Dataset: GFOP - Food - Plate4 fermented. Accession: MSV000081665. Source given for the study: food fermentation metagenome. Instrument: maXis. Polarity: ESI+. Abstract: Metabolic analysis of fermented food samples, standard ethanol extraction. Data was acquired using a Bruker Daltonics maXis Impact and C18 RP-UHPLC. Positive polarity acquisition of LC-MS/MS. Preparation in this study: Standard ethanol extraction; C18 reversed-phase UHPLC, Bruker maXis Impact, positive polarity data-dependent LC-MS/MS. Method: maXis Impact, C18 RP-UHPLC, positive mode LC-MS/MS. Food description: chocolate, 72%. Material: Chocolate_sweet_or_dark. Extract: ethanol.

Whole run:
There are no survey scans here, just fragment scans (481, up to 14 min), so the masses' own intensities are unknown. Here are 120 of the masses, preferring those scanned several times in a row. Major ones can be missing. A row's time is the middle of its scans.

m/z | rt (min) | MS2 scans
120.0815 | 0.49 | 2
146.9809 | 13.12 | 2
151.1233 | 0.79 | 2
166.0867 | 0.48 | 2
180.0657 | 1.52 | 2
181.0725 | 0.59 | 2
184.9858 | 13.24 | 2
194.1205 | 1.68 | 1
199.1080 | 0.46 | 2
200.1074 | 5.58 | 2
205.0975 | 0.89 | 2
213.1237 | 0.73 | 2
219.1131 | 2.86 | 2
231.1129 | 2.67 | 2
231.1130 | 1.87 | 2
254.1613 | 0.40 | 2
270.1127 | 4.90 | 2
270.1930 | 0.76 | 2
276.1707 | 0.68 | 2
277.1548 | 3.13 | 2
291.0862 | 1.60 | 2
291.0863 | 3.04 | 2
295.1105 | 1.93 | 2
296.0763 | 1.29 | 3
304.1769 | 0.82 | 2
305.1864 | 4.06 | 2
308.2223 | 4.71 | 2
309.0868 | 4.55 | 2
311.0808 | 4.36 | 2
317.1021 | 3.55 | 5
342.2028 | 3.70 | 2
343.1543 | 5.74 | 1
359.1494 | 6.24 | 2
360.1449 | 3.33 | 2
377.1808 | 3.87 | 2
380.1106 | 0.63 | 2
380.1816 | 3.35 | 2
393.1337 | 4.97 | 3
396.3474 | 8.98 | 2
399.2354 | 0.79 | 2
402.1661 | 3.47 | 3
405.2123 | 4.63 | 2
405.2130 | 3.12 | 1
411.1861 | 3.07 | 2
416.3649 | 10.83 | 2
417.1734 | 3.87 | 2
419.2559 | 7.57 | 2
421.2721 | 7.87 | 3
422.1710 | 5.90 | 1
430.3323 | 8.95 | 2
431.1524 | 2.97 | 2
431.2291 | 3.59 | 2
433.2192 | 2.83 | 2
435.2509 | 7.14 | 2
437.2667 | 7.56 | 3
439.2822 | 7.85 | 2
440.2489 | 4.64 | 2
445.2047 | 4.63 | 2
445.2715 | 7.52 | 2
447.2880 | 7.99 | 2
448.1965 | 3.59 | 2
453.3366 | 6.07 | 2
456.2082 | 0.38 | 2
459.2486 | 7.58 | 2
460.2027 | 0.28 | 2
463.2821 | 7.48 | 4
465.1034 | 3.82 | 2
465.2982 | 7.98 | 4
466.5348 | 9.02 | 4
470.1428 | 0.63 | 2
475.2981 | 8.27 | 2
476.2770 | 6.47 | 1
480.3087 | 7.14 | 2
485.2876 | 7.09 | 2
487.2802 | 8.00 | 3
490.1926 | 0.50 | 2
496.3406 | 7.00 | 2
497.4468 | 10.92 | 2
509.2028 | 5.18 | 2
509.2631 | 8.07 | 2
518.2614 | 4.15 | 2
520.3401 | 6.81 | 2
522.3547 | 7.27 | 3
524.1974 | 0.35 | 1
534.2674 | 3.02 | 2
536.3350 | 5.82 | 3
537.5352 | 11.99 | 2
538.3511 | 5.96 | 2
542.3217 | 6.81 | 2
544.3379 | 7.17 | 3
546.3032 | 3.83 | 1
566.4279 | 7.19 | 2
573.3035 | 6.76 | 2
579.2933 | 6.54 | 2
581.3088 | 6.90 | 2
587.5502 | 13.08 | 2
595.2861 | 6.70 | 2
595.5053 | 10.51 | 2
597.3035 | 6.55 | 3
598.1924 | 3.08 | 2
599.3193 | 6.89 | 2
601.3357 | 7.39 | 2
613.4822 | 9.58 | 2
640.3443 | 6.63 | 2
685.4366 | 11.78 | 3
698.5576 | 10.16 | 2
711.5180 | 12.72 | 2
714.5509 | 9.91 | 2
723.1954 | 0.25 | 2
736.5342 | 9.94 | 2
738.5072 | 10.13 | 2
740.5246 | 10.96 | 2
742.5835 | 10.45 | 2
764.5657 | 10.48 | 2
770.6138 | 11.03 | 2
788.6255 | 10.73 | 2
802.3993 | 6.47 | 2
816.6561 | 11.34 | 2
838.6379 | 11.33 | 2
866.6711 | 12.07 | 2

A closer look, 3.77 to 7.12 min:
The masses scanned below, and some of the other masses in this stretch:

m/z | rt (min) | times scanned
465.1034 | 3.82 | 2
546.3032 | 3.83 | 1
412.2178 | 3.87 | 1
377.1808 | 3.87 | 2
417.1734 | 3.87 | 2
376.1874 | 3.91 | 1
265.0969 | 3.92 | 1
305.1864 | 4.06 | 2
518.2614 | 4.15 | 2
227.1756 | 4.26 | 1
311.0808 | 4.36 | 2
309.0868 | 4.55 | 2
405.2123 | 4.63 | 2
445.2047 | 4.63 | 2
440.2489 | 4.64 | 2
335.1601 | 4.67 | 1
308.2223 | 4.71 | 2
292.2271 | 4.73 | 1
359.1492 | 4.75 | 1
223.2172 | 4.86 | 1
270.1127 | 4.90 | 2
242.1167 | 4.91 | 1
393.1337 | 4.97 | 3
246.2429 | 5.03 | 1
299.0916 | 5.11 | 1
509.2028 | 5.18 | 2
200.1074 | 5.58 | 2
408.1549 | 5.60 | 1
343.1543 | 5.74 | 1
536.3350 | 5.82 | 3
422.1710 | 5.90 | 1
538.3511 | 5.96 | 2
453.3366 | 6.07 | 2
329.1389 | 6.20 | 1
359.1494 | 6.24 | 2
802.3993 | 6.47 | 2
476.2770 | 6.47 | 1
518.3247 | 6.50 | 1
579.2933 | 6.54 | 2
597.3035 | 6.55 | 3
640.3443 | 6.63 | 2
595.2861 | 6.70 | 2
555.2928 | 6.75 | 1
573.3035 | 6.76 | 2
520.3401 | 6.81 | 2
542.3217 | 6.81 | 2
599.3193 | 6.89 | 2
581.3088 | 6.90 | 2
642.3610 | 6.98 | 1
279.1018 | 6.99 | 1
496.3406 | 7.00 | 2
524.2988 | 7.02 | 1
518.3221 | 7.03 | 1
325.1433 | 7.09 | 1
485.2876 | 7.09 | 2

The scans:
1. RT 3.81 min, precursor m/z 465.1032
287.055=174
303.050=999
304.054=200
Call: Composition C21H21O12+; not identified further. Estimated probability 1.00. Likely class: Flavonoids.
Peak formulas, by exact mass: m/z 303.050 C15H11O7+

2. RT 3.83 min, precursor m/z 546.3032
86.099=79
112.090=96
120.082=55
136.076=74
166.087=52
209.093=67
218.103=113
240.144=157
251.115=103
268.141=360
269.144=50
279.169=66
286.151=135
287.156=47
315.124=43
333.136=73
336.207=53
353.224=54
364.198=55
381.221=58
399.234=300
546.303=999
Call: Ion C26H40N7O6+, likely [M+H]+ of C26H39N7O6; structure open. Estimated probability 0.95. Likely class: Polypeptides.
Chance of each structure for C26H39N7O6 [M+H]+: 0.09 CC(C)CC(NC(=O)C(CCCNC(=N)N)NC(=O)C1CCC(=O)N1)C(=O)NC(Cc1ccccc1)C(=O)O (in silico) | 0.08 CCC(C)C(NC(=O)C(CCCNC(=N)N)NC(=O)C1CCC(=O)N1)C(=O)NC(Cc1ccccc1)C(=O)O (in silico) | 0.83 something else
Peak formulas, by exact mass: m/z 120.082 C8H10N+ | m/z 136.076 C8H10NO+ | m/z 166.087 C9H12NO2+ | m/z 209.093 C10H13N2O3+ | m/z 218.103 C9H16NO5+ | m/z 251.115 C11H15N4O3+ | m/z 268.141 C11H18N5O3+ | m/z 286.151 C11H20N5O4+ | m/z 315.124 C18H19O5+ | m/z 333.136 C18H21O6+ | m/z 353.224 C22H29N2O2+ | m/z 364.198 C17H26N5O4+ | m/z 381.221 C23H29N2O3+ | m/z 546.303 C26H40N7O6+ (precursor)

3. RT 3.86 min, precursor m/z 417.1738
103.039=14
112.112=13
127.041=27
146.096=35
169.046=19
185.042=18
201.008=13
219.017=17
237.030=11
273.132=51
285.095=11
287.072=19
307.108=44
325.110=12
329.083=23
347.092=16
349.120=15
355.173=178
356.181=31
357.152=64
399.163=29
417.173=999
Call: Ion C17H30NaO10+, likely [M+Na]+ of C17H30O10; structure open. Another ion of the same compound would help confirm this. Estimated probability 0.91.
Peak formulas, by exact mass: m/z 103.039 C4H7O3+ | m/z 185.042 C6H10NaO5+ | m/z 273.132 C11H22NaO6+ | m/z 285.095 C11H18NaO7+ | m/z 355.173 C16H28NaO7+ (loss of CH2O3) | m/z 399.163 C17H28NaO9+ (loss of H2O) | m/z 417.173 C17H30NaO10+ (precursor)

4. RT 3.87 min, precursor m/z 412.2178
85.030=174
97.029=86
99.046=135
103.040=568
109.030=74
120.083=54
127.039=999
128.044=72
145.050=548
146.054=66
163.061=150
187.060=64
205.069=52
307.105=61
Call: Elutes with scan 3, and the two masses fit one molecule, C17H30O10, as [M+Na]+ there and [M+NH4]+ here. The ion is then C17H34NO10+.
Chance of each structure for C17H30O10 [M+NH4]+: 0.24 CCCC(C)OC1OC(COC(=O)CC(C)(O)CC(=O)O)C(O)C(O)C1O | 0.03 CC(C)CCOC1OC(COC(=O)CC(C)(O)CC(=O)O)C(O)C(O)C1O (in silico) | 0.73 something else
Peak formulas, by exact mass: m/z 97.029 C5H5O2+ | m/z 103.040 C4H7O3+ | m/z 127.039 C6H7O3+ | m/z 145.050 C6H9O4+ | m/z 163.061 C6H11O5+ | m/z 187.060 C8H11O5+

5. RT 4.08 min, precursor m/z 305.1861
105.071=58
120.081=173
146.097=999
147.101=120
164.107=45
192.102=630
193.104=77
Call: Ion C17H25N2O3+, likely [M+H]+ of C17H24N2O3; structure open. Estimated probability 0.94. Likely class: Carboxylic acids and derivatives.
Chance of each structure for C17H24N2O3 [M+H]+: 0.18 CC(NC(Cc1ccccc1)C(=O)O)C(=O)NC1CCCC1 (in silico) | 0.82 something else
Peak formulas, by exact mass: m/z 105.071 C8H9+ | m/z 120.081 C8H10N+ | m/z 146.097 C10H12N+ | m/z 164.107 C10H14NO+ | m/z 192.102 C11H14NO2+

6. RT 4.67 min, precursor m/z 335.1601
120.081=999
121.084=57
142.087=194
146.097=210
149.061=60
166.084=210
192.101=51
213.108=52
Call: Ion C17H23N2O5+, likely [M+H]+ of C17H22N2O5; structure open. Estimated probability 0.97. Likely class: Carboxylic acids and derivatives.
Chance of each structure for C17H22N2O5 [M+H]+: 0.20 CC(=O)C(=O)NC(C(=O)NC(Cc1ccccc1)C(=O)O)C(C)C (in silico) | 0.80 something else
Peak formulas, by exact mass: m/z 120.081 C8H10N+ | m/z 142.087 C7H12NO2+ | m/z 146.097 C10H12N+ | m/z 149.061 C9H9O2+

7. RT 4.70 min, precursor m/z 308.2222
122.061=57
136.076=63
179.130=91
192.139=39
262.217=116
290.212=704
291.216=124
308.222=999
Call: Ion C18H30NO3+, likely [M+H]+ of C18H29NO3; structure open. Estimated probability 1.00. Likely class: Pyridines and derivatives.
Peak formulas, by exact mass: m/z 122.061 C7H8NO+ | m/z 136.076 C8H10NO+ | m/z 192.139 C12H18NO+ | m/z 262.217 C17H28NO+ (loss of CH2O2) | m/z 290.212 C18H28NO2+ (loss of H2O) | m/z 308.222 C18H30NO3+ (precursor)

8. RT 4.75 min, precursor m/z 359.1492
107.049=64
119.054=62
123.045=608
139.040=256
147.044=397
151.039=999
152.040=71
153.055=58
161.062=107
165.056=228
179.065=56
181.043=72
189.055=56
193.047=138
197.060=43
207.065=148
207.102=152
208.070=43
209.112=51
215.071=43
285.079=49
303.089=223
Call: Ion C20H23O6+, likely [M+H]+ of C20H22O6; structure open. Estimated probability 0.94.
Chance of each structure for C20H22O6 [M+H]+: 0.08 8-Prenylcatechin, CC(C)=CCc1c(O)cc(O)c2c1OC(c1ccc(O)c(O)c1)C(O)C2 | 0.04 6-Prenylcatechin, CC(C)=CCc1c(O)cc2c(c1O)CC(O)C(c1ccc(O)c(O)c1)O2 | 0.88 something else
Peak formulas, by exact mass: m/z 107.049 C7H7O+ | m/z 123.045 C7H7O2+ | m/z 139.040 C7H7O3+ | m/z 147.044 C9H7O2+ | m/z 151.039 C8H7O3+ | m/z 153.055 C8H9O3+ | m/z 189.055 C11H9O3+ | m/z 197.060 C13H9O2+ | m/z 207.102 C12H15O3+ | m/z 215.071 C13H11O3+ | m/z 303.089 C16H15O6+ (loss of C4H8)

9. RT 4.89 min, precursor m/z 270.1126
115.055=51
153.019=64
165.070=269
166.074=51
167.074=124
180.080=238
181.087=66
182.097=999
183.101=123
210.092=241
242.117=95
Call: Ion C16H16NO3+, likely [M+H]+ of C16H15NO3; structure open. Estimated probability 0.95.
Peak formulas, by exact mass: m/z 115.055 C9H7+ | m/z 165.070 C13H9+ | m/z 167.074 C12H9N+• | m/z 181.087 C10H13O3+ (loss of C6H3N) | m/z 182.097 C13H12N+ (loss of C3H4O3) | m/z 210.092 C14H12NO+ (loss of C2H4O2)

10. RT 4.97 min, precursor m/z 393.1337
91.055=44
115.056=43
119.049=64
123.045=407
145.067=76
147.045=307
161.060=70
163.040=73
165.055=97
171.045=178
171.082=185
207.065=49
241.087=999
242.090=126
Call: Ion C23H21O6+, likely [M+H]+ of C23H20O6; structure open. Estimated probability 0.97.
Chance of each structure for C23H20O6 [M+H]+: 0.17 Oc1ccc(C2Oc3c(C=Cc4ccccc4)c(O)cc(O)c3CC2O)cc1O (in silico) | 0.83 something else
Peak formulas, by exact mass: m/z 91.055 C7H7+ | m/z 115.056 C9H7+ | m/z 119.049 C8H7O+ | m/z 123.045 C7H7O2+ | m/z 147.045 C9H7O2+ | m/z 161.060 C10H9O2+ | m/z 163.040 C9H7O3+ | m/z 165.055 C9H9O3+ | m/z 171.045 C11H7O2+ | m/z 171.082 C12H11O+ | m/z 207.065 C11H11O4+ | m/z 241.087 C15H13O3+

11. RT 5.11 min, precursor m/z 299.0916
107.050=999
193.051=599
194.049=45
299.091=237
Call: Ion C17H15O5+, likely [M+H]+ of C17H14O5; structure open. Estimated probability 1.00. Likely class: Benzopyrans.
Peak formulas, by exact mass: m/z 107.050 C7H7O+ | m/z 193.051 C10H9O4+ | m/z 299.091 C17H15O5+ (precursor)

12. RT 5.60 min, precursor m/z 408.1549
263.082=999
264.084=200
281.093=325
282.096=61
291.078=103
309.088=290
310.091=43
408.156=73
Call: Ion C22H22N3O5+, likely [M+H]+ of C22H21N3O5; structure open. Estimated probability 0.93.
Chance of each structure for C22H21N3O5 [M+H]+: 0.23 CC(C)C(NC(=O)c1cc2c([nH]c3ccccc32)c(-c2ccc(CO)o2)n1)C(=O)O (in silico) | 0.77 something else
Peak formulas, by exact mass: m/z 263.082 C16H11N2O2+ | m/z 281.093 C16H13N2O3+ | m/z 291.078 C17H11N2O3+ | m/z 309.088 C17H13N2O4+ (loss of C5H9NO) | m/z 408.156 C22H22N3O5+ (precursor)

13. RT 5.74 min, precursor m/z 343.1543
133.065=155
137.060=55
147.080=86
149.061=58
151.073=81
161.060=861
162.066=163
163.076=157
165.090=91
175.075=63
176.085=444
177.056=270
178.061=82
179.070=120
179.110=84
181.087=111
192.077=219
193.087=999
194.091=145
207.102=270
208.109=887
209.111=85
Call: Composition C20H23O5+; not identified further. Estimated probability 0.98.
Peak formulas, by exact mass: m/z 133.065 C9H9O+ | m/z 137.060 C8H9O2+ | m/z 147.080 C10H11O+ | m/z 149.061 C9H9O2+ | m/z 161.060 C10H9O2+ | m/z 163.076 C10H11O2+ | m/z 176.085 C11H12O2+• | m/z 177.056 C10H9O3+ | m/z 181.087 C10H13O3+ | m/z 193.087 C11H13O3+ | m/z 207.102 C12H15O3+ | m/z 208.109 C12H16O3+•

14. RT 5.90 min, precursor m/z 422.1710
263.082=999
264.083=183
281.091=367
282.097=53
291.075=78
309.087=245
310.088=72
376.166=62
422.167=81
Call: Ion C23H24N3O5+, likely [M+H]+ of C23H23N3O5; structure open. Estimated probability 0.90. Likely class: Harmala alkaloids.
Chance of each structure for C23H23N3O5 [M+H]+: 0.11 CC(C)CC(NC(=O)c1cc2c([nH]c3ccccc32)c(-c2ccc(CO)o2)n1)C(=O)O (in silico) | 0.08 CCC(C)C(NC(=O)c1cc2c([nH]c3ccccc32)c(-c2ccc(CO)o2)n1)C(=O)O (in silico) | 0.81 something else
Peak formulas, by exact mass: m/z 263.082 C16H11N2O2+ | m/z 309.087 C17H13N2O4+ | m/z 376.166 C22H22N3O3+ (loss of CH2O2)

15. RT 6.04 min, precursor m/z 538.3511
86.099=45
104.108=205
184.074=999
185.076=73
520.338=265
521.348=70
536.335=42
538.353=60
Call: Ion C26H53NO8P+, likely [M+H]+ of C26H52NO8P; structure open. Estimated probability 0.96. Likely class: Glycerophospholipids.
Peak formulas, by exact mass: m/z 104.108 C5H14NO+ | m/z 184.074 C5H15NO4P+ | m/z 538.353 C26H53NO8P+ (precursor)

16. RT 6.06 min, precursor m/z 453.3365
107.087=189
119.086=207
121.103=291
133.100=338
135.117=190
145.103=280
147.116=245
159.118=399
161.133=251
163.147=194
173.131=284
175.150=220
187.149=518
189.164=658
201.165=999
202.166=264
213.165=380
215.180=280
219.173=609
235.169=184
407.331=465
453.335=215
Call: Composition C30H45O3+; not identified further. Estimated probability 1.00. Likely class: Prenol lipids.
Peak formulas, by exact mass: m/z 107.087 C8H11+ | m/z 119.086 C9H11+ | m/z 135.117 C10H15+ | m/z 159.118 C12H15+ | m/z 161.133 C12H17+ | m/z 187.149 C14H19+ | m/z 189.164 C14H21+ | m/z 201.165 C15H21+ | m/z 213.165 C16H21+ | m/z 215.180 C16H23+ | m/z 407.331 C29H43O+ (loss of CH2O2) | m/z 453.335 C30H45O3+ (precursor)

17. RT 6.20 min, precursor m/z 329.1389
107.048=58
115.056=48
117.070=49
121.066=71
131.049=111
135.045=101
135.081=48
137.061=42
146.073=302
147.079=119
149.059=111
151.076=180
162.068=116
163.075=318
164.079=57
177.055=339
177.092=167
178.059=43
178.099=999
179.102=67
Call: Composition C19H21O5+; not identified further. Estimated probability 0.99.
Chance of each structure: 0.05 Kadsurenin M, COc1ccc(C2Oc3c(OC)cc(C=O)cc3C2C)cc1OC as [M+H]+ | 0.04 COc1ccc(C2Oc3cc(C(C)=O)ccc3OC2C)cc1OC as [M+H]+ (in silico) | 0.03 COc1ccc(C(O)C(C)Oc2ccc(C=O)cc2OC)cc1OC as [M+H-H2O]+ (in silico) | 0.88 something else
Peak formulas, by exact mass: m/z 117.070 C9H9+ | m/z 121.066 C8H9O+ | m/z 131.049 C9H7O+ | m/z 135.045 C8H7O2+ | m/z 135.081 C9H11O+ | m/z 137.061 C8H9O2+ | m/z 146.073 C10H10O+• | m/z 151.076 C9H11O2+ | m/z 162.068 C10H10O2+• | m/z 163.075 C10H11O2+ | m/z 177.055 C10H9O3+ | m/z 177.092 C11H13O2+ | m/z 178.099 C11H14O2+•

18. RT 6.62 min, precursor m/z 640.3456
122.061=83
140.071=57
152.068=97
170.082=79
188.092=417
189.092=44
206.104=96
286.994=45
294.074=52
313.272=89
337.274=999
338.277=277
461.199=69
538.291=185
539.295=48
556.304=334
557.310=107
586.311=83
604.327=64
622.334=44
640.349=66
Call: Ion C29H55NO12P+, likely [M+H]+ of C29H54NO12P; structure open. Estimated probability 0.97. Likely class: Glycerophospholipids.
Chance of each structure for C29H54NO12P [M+H]+: 0.44 CCCCCC=CCC=CCCCCCCCC(=O)OCC(O)COP(=O)(O)OCCNCC1(O)OCC(O)C(O)C1O | 0.27 CCCCCC=CCC=CCCCCCCCC(=O)OC(CO)COP(=O)(O)OCCNCC1(O)OCC(O)C(O)C1O | 0.06 Hexosyl LPE 18:2, CCCCCC=CCC=CCCCCCCCC(=O)OC(CO)COP(=O)(O)OCCNC1OC(CO)C(O)C(O)C1O | 0.23 something else
Peak formulas, by exact mass: m/z 122.061 C7H8NO+ | m/z 140.071 C7H10NO2+ | m/z 170.082 C8H12NO3+ | m/z 188.092 C8H14NO4+ | m/z 189.092 C12H13O2+ | m/z 294.074 C10H17NO7P+ | m/z 337.274 C21H37O3+ | m/z 557.310 C25H50O11P+ (loss of C4H5NO) | m/z 604.327 C29H51NO10P+ (loss of 2 H2O) | m/z 640.349 C29H55NO12P+ (precursor)

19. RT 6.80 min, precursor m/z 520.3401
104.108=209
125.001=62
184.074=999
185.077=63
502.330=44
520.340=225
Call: lysophosphatidylcholine; LPC 18:2; C26H50NO7P; [M+H]+. The chain is known only by its carbons and double bonds.
Peak formulas, by exact mass: m/z 104.108 C5H14NO+ | m/z 125.001 C2H6O4P+ | m/z 184.074 C5H15NO4P+ | m/z 502.330 C26H49NO6P+ (loss of H2O) | m/z 520.340 C26H51NO7P+ (precursor)

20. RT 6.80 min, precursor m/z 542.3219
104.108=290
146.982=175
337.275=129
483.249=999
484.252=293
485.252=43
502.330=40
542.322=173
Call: Appears at about the same time as scan 19, and the two masses fit one molecule, C26H50NO7P, as [M+H]+ there and [M+Na]+ here. That would make the ion C26H50NNaO7P+.
Peak formulas, by exact mass: m/z 104.108 C5H14NO+ | m/z 146.982 C2H5NaO4P+ | m/z 337.275 C21H37O3+ | m/z 483.249 C23H41NaO7P+ (loss of C3H9N) | m/z 542.322 C26H50NNaO7P+ (precursor)

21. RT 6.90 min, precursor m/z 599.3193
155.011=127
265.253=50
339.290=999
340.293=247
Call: Ion C27H52O12P+, likely [M+H]+ of C27H51O12P; structure open. Estimated probability 0.99. Likely class: Glycerophospholipids.
Peak formulas, by exact mass: m/z 155.011 C3H8O5P+ | m/z 265.253 C18H33O+ | m/z 339.290 C21H39O3+

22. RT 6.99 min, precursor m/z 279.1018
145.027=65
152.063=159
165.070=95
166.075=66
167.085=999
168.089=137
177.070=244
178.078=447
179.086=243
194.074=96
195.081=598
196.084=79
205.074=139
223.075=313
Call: Composition C18H15O3+; not identified further. Estimated probability 1.00.
Chance of each structure for C18H14O3 [M+H]+: 0.29 2-ethoxy-3-phenylnaphthalene-1,4-dione, CCOC1=C(c2ccccc2)C(=O)c2ccccc2C1=O | 0.71 something else
Peak formulas, by exact mass: m/z 152.063 C12H8+• | m/z 165.070 C13H9+ | m/z 167.085 C13H11+ | m/z 177.070 C14H9+ | m/z 178.078 C14H10+• | m/z 179.086 C14H11+ | m/z 195.081 C14H11O+ (loss of C4H4O2)

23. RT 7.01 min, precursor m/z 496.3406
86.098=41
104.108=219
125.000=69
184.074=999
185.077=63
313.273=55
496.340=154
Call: Lipid: LPC 16:0 (C24H50NO7P, [M+H]+). The spectrum gives chain length, not branching or attachment site.
Peak formulas, by exact mass: m/z 104.108 C5H14NO+ | m/z 125.000 C2H6O4P+ | m/z 184.074 C5H15NO4P+ | m/z 496.340 C24H51NO7P+ (precursor)

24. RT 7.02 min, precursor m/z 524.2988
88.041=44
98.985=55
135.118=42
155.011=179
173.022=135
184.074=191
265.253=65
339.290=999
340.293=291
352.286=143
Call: Tentative: LPS 18:1 (C24H46NO9P, [M+H]+). Compound class: lysophosphatidylserine.
Peak formulas, by exact mass: m/z 98.985 H4O4P+ | m/z 155.011 C3H8O5P+ | m/z 173.022 C3H10O6P+ | m/z 265.253 C18H33O+ | m/z 339.290 C21H39O3+ | m/z 352.286 C21H38NO3+

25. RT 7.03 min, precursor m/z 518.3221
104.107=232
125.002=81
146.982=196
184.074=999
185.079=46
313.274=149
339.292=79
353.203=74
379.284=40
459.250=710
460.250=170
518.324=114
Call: Comes out with scan 23, and the two masses fit one molecule, C24H50NO7P, as [M+H]+ there and [M+Na]+ here. The ion is then C24H50NNaO7P+.
Peak formulas, by exact mass: m/z 104.107 C5H14NO+ | m/z 146.982 C2H5NaO4P+ | m/z 313.274 C19H37O3+ | m/z 339.292 C21H39O3+ | m/z 379.284 C21H40NaO4+ | m/z 459.250 C21H41NaO7P+ (loss of C3H9N) | m/z 518.324 C24H50NNaO7P+ (precursor)

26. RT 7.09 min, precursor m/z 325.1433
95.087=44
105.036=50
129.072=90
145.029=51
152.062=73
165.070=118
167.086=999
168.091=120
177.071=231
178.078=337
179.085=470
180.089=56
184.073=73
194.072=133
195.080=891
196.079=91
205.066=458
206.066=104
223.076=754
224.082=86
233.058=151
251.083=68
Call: Ion C20H21O4+, likely [M+H]+ of C20H20O4; structure open. Estimated probability 0.92.
Chance of each structure for C20H20O4 [M+H]+: 0.34 diethyl (E)-2,3-diphenylbut-2-enedioate, CCOC(=O)C(=C(C(=O)OCC)c1ccccc1)c1ccccc1 | 0.66 something else
Peak formulas, by exact mass: m/z 95.087 C7H11+ | m/z 145.029 C9H5O2+ | m/z 167.086 C13H11+ | m/z 177.071 C14H9+ | m/z 178.078 C14H10+• | m/z 205.066 C15H9O+ | m/z 223.076 C15H11O2+

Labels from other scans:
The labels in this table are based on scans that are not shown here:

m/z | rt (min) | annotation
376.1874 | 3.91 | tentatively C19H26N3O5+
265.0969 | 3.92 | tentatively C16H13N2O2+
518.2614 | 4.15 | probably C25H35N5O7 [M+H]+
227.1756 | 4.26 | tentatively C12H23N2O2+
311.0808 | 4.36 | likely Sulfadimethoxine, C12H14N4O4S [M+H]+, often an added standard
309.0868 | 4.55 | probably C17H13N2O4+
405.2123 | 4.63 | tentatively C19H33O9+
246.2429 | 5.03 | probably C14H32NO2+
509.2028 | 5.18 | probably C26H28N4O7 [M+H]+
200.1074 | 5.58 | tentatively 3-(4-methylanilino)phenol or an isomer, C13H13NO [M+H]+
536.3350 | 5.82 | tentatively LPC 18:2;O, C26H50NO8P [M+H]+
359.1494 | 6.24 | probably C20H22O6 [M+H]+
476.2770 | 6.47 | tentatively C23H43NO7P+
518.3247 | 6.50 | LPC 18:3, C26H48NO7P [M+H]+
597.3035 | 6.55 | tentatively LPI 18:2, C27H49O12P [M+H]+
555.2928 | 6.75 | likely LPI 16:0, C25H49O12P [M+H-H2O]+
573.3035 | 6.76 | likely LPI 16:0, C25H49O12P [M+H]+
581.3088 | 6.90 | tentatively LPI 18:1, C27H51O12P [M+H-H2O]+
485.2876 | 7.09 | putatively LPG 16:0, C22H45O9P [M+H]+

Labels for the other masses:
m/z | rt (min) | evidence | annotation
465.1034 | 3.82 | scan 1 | C21H21O12+
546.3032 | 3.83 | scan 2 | probably C26H39N7O6 [M+H]+
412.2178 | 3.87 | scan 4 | probably C17H30O10 [M+NH4]+
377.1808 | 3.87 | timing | probably [M+H-H2O]+ of the molecule that gives 412.2178 (C17H30O10)
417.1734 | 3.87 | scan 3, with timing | probably [M+Na]+ of the molecule that gives 412.2178 (C17H30O10)
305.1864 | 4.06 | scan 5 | probably C17H24N2O3 [M+H]+
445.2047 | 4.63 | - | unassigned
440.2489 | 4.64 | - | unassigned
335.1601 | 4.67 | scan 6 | probably C17H22N2O5 [M+H]+
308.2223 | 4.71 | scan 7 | probably C18H29NO3 [M+H]+
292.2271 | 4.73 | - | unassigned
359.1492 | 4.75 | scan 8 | probably C20H22O6 [M+H]+
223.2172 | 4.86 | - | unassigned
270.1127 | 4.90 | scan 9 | probably C16H15NO3 [M+H]+
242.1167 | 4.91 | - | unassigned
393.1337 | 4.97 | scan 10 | probably C23H20O6 [M+H]+
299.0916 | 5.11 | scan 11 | probably C17H14O5 [M+H]+
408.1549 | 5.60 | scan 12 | probably C22H21N3O5 [M+H]+
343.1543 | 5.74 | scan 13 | C20H23O5+
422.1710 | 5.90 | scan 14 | probably C23H23N3O5 [M+H]+
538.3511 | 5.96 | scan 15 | probably C26H52NO8P [M+H]+
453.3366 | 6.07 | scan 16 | C30H45O3+
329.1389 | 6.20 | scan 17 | C19H21O5+
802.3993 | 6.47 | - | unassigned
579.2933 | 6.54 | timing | probably [M+H-H2O]+ of the molecule that gives 597.3035 (tentatively LPI 18:2)
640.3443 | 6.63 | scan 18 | probably C29H54NO12P [M+H]+
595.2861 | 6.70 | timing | probably [M+Na]+ of the molecule that gives 573.3035 (likely LPI 16:0)
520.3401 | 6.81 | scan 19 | LPC 18:2, C26H50NO7P [M+H]+
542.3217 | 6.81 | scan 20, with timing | probably [M+Na]+ of the molecule that gives 520.3401 (LPC 18:2)
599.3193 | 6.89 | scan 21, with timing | probably [M+H]+ of the molecule that gives 581.3088 (tentatively LPI 18:1)
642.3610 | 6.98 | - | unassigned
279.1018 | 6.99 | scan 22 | C18H15O3+
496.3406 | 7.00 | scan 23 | LPC 16:0, C24H50NO7P [M+H]+
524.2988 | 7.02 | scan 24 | tentatively LPS 18:1 or an isomer, C24H46NO9P [M+H]+
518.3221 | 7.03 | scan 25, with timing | probably [M+Na]+ of the molecule that gives 496.3406 (LPC 16:0)
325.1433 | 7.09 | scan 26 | probably C20H20O4 [M+H]+

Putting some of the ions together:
- At 3.87 min, 3 masses probably come from one molecule, C17H30O10: 412.2178 [M+NH4]+, 417.1734 [M+Na]+ and 377.1808 [M+H-H2O]+.
- At 6.55 min, 2 masses probably come from one molecule, tentatively LPI 18:2 (C27H49O12P): 597.3035 [M+H]+ and 579.2933 [M+H-H2O]+.
- At 6.76 min, 2 masses probably come from one molecule, likely LPI 16:0 (C25H49O12P): 573.3035 [M+H]+ and 595.2861 [M+Na]+.
- At 6.81 min, 2 masses probably come from one molecule, LPC 18:2 (C26H50NO7P): 520.3401 [M+H]+ and 542.3217 [M+Na]+.
- At 6.90 min, 2 masses probably come from one molecule, tentatively LPI 18:1 (C27H51O12P): 581.3088 [M+H-H2O]+ and 599.3193 [M+H]+.
- At 7.00 min, 2 masses probably come from one molecule, LPC 16:0 (C24H50NO7P): 496.3406 [M+H]+ and 518.3221 [M+Na]+.